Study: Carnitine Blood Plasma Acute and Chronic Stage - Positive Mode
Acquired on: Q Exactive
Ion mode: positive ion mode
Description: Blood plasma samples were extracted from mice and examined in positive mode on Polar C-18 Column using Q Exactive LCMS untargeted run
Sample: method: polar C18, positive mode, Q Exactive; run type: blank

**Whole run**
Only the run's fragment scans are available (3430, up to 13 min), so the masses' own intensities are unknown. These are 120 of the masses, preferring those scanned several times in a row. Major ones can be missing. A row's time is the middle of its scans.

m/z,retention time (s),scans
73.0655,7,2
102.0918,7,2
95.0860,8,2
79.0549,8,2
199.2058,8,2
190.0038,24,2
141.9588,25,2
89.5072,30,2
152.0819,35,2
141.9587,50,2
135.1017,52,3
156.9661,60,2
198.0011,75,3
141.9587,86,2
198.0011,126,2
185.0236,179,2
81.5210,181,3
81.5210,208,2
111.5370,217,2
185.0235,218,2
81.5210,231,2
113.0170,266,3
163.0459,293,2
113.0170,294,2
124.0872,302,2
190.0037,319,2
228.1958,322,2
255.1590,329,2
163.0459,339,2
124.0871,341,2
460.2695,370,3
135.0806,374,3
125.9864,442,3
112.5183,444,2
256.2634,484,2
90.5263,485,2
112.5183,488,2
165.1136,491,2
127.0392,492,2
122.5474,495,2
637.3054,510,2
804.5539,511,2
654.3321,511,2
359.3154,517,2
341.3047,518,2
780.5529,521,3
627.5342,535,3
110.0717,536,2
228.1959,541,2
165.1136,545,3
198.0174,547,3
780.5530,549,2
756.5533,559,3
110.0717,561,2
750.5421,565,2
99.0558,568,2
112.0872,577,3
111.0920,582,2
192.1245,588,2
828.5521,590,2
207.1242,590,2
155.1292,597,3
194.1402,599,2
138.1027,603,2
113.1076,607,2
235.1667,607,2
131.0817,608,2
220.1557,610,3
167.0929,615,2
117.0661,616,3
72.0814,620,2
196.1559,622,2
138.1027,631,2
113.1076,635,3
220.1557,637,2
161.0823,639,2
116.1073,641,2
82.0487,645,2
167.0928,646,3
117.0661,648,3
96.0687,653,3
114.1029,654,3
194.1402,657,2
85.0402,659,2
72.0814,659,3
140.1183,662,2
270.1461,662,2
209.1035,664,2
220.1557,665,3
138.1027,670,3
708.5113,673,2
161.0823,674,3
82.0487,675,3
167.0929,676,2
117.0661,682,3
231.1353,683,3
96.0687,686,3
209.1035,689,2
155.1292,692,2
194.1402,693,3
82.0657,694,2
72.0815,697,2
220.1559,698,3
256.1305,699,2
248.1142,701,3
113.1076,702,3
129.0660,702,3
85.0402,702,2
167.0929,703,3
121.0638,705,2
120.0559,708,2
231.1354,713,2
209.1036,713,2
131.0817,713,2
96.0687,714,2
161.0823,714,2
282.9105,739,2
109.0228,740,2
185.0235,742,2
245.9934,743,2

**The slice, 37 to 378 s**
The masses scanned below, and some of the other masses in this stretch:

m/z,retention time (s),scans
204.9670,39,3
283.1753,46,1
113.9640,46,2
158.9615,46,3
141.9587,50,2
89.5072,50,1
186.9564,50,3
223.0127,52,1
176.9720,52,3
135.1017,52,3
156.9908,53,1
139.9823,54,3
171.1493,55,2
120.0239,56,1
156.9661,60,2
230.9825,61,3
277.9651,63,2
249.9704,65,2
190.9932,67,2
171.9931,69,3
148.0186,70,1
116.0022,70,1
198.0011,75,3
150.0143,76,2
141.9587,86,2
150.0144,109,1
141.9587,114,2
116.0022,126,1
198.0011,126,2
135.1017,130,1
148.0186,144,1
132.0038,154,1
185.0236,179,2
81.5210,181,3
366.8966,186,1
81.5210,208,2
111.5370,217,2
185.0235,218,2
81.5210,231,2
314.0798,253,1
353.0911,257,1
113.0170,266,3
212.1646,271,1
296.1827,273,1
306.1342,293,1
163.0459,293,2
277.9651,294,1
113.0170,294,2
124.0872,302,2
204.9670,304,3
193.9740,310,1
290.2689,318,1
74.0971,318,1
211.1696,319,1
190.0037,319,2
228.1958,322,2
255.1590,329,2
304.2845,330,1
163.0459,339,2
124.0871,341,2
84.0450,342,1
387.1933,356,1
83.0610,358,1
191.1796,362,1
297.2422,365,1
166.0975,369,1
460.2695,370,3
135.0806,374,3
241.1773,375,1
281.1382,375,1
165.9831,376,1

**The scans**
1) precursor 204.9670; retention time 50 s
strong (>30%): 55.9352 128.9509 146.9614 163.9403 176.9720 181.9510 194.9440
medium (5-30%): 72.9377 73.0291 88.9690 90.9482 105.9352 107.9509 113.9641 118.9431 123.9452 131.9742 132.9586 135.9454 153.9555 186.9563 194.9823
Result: Reads as inorganic or metal-containing ion. (p = 0.80)

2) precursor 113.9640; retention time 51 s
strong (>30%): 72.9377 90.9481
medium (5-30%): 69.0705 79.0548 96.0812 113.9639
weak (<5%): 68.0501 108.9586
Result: Probably not a sample metabolite as such: iron adduct ion, FeC2H4NO+. (p = 0.97)

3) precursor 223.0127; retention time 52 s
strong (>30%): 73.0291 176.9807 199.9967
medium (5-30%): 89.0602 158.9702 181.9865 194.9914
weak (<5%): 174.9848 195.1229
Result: By mass alone: 73.0291 C3H5O2+. Formula: undetermined. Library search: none.

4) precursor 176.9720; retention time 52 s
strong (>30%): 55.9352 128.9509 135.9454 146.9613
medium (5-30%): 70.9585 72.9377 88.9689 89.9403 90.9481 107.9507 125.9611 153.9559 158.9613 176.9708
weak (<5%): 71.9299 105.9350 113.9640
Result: Reads as inorganic or metal-containing ion. (p = 0.80)

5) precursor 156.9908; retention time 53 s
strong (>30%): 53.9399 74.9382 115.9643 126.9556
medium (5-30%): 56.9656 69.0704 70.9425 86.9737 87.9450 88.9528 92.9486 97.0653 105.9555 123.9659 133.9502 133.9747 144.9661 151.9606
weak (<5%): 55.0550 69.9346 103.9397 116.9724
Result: Reads as inorganic or metal-containing ion. (p = 0.80)

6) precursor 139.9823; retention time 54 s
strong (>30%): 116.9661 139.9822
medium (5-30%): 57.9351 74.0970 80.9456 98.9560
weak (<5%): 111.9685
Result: Reads as inorganic or metal-containing ion. (p = 0.80)

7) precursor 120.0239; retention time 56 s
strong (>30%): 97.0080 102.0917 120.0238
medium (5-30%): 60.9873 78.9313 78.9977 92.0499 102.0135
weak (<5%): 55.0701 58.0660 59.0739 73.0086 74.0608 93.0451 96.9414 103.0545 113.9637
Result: Formula: undetermined. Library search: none.

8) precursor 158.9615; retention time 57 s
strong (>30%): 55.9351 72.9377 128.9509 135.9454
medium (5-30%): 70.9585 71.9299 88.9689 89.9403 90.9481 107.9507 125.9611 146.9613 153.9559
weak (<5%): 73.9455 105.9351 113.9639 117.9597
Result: Reads as salt cluster ion. (p = 0.80)

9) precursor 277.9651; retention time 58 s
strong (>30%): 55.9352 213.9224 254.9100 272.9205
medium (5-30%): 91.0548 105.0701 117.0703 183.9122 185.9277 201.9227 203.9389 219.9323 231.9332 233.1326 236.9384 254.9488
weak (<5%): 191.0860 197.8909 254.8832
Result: Reads as inorganic or metal-containing ion. (p = 0.80)

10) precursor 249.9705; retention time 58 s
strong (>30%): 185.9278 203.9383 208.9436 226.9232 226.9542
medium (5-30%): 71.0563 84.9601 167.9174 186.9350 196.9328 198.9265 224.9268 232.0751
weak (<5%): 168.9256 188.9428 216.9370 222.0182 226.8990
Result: Reads as inorganic or metal-containing ion. (p = 0.80)

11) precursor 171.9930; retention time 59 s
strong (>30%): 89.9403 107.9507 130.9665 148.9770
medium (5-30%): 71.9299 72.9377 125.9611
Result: Reads as inorganic or metal-containing ion. (p = 0.80)

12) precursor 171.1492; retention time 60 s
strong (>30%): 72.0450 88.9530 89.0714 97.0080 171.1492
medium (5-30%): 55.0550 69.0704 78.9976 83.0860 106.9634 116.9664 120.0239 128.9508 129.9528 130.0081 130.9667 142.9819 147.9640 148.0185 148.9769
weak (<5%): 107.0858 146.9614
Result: [M+H]+ of C9H18N2O; best candidate, uncertain: 3-Cyclohexyl-1,1-dimethylurea, CN(C)C(=O)NC1CCCCC1. (p = 0.55).
Candidates for C9H18N2O [M+H]+, with the chance of each:
  3-Cyclohexyl-1,1-dimethylurea, CN(C)C(=O)NC1CCCCC1 0.55
  other 0.45

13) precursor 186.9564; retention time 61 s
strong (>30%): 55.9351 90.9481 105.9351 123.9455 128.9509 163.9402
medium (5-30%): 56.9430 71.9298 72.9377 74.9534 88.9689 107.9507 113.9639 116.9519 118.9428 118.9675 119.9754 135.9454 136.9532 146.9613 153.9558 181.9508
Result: Reads as inorganic or metal-containing ion. (p = 0.80)

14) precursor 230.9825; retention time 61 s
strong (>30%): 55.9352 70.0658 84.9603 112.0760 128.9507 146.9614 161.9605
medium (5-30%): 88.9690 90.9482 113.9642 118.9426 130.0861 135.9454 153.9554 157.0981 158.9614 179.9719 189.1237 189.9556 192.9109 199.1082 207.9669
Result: Reads as inorganic or metal-containing ion. (p = 0.80)

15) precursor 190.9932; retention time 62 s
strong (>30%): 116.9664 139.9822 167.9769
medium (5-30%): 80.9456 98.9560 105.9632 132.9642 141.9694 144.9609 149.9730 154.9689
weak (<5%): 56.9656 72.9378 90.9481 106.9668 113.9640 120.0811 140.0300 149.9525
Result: Reads as inorganic or metal-containing ion. (p = 0.80)

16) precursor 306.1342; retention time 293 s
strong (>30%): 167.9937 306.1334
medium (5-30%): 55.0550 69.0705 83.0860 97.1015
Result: Tentative composition C17H24NS2+. (p = 0.51)

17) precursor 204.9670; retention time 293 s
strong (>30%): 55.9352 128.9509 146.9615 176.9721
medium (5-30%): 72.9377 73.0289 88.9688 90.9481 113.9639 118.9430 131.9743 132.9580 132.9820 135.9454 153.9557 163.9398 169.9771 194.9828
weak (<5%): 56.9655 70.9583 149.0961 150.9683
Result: Reads as inorganic or metal-containing ion. (p = 0.80)

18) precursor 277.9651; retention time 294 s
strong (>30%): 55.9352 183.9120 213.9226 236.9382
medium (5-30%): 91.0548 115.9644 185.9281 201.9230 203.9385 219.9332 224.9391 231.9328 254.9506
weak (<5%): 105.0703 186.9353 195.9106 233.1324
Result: Reads as inorganic or metal-containing ion. (p = 0.80)

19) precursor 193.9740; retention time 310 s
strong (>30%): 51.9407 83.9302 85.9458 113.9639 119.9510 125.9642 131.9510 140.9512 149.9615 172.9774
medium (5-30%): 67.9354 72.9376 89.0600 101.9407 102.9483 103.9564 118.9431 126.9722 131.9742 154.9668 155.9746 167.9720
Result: Reads as inorganic or metal-containing ion. (p = 0.80)

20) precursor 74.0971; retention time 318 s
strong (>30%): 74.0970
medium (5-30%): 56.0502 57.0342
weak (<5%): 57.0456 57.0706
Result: Tentative composition C4H12N+.

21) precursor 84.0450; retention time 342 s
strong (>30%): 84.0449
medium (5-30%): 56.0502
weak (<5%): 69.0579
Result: Losses from the precursor: CO to 56.0502. C4H6NO+; most likely C4H5NO as [M+H]+. No structure assigned. (p = 0.80)

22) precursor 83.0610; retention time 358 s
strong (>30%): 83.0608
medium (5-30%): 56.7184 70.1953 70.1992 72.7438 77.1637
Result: Tentative composition C4H7N2+. Possibly formed in the source.

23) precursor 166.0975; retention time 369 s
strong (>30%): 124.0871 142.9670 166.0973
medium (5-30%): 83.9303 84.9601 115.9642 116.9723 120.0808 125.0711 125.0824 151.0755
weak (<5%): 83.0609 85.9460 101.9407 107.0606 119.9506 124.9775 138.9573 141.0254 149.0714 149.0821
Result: Losses from the precursor: C2H2O to 124.0871. Tentative composition C8H12N3O+.

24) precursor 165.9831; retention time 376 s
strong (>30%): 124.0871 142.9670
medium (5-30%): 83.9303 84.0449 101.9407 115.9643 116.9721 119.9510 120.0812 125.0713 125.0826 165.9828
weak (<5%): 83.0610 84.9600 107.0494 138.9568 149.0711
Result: Reads as inorganic or metal-containing ion. (p = 0.80)

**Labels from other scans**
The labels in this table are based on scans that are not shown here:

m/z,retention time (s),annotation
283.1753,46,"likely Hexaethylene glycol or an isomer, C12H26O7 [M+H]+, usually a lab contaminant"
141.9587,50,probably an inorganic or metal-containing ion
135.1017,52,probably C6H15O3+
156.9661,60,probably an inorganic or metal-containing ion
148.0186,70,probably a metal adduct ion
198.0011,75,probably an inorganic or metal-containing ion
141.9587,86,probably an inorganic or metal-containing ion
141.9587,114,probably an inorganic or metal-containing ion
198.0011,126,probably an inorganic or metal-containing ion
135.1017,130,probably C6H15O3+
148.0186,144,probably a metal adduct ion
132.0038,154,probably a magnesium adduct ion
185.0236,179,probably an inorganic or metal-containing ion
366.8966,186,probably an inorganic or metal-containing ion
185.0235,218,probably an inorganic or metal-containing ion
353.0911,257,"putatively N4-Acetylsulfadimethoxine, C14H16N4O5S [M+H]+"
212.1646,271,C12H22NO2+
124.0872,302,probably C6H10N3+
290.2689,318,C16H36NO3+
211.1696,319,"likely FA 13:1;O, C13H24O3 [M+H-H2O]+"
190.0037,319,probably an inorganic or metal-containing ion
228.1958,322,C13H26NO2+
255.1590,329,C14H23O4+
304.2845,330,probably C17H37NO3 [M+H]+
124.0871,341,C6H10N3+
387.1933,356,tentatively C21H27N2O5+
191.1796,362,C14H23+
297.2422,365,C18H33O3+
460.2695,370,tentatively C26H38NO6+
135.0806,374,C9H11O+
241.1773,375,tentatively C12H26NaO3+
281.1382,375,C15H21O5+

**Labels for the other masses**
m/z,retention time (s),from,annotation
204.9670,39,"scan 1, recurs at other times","probably an inorganic or metal-containing ion (perhaps background, or a peak's tail)"
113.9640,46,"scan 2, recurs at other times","probably an iron adduct ion (perhaps background, or a peak's tail)"
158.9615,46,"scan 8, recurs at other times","probably a salt cluster ion (perhaps background, or a peak's tail)"
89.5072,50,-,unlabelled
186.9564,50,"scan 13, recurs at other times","probably an inorganic or metal-containing ion (perhaps background, or a peak's tail)"
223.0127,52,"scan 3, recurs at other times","unlabelled (perhaps background, or a peak's tail)"
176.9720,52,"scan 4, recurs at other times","probably an inorganic or metal-containing ion (perhaps background, or a peak's tail)"
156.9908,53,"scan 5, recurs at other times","probably an inorganic or metal-containing ion (perhaps background, or a peak's tail)"
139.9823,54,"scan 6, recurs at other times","probably an inorganic or metal-containing ion (perhaps background, or a peak's tail)"
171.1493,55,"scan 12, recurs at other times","tentatively 3-Cyclohexyl-1,1-dimethylurea, C9H18N2O [M+H]+ (perhaps background, or a peak's tail)"
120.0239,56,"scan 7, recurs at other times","unlabelled (perhaps background, or a peak's tail)"
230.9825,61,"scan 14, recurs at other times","probably an inorganic or metal-containing ion (perhaps background, or a peak's tail)"
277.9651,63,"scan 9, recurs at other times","probably an inorganic or metal-containing ion (perhaps background, or a peak's tail)"
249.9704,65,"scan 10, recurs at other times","probably an inorganic or metal-containing ion (perhaps background, or a peak's tail)"
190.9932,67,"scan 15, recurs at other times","probably an inorganic or metal-containing ion (perhaps background, or a peak's tail)"
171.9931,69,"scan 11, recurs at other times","probably an inorganic or metal-containing ion (perhaps background, or a peak's tail)"
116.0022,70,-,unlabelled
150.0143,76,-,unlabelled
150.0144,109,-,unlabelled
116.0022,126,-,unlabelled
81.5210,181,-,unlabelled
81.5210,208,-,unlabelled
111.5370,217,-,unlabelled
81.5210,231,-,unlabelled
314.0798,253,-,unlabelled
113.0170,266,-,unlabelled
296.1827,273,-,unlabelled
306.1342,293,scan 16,tentatively C17H24NS2+
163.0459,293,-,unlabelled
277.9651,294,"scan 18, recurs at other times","probably an inorganic or metal-containing ion (perhaps background, or a peak's tail)"
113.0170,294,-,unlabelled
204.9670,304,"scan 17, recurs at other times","probably an inorganic or metal-containing ion (perhaps background, or a peak's tail)"
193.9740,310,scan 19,probably an inorganic or metal-containing ion
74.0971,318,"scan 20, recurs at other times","tentatively C4H12N+ (perhaps background, or a peak's tail)"
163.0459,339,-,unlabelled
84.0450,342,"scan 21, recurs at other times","probably C4H5NO [M+H]+ (perhaps background, or a peak's tail)"
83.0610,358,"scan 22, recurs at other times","tentatively C4H7N2+ (perhaps background, or a peak's tail)"
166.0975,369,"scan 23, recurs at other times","tentatively C8H12N3O+ (perhaps background, or a peak's tail)"
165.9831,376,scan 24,probably an inorganic or metal-containing ion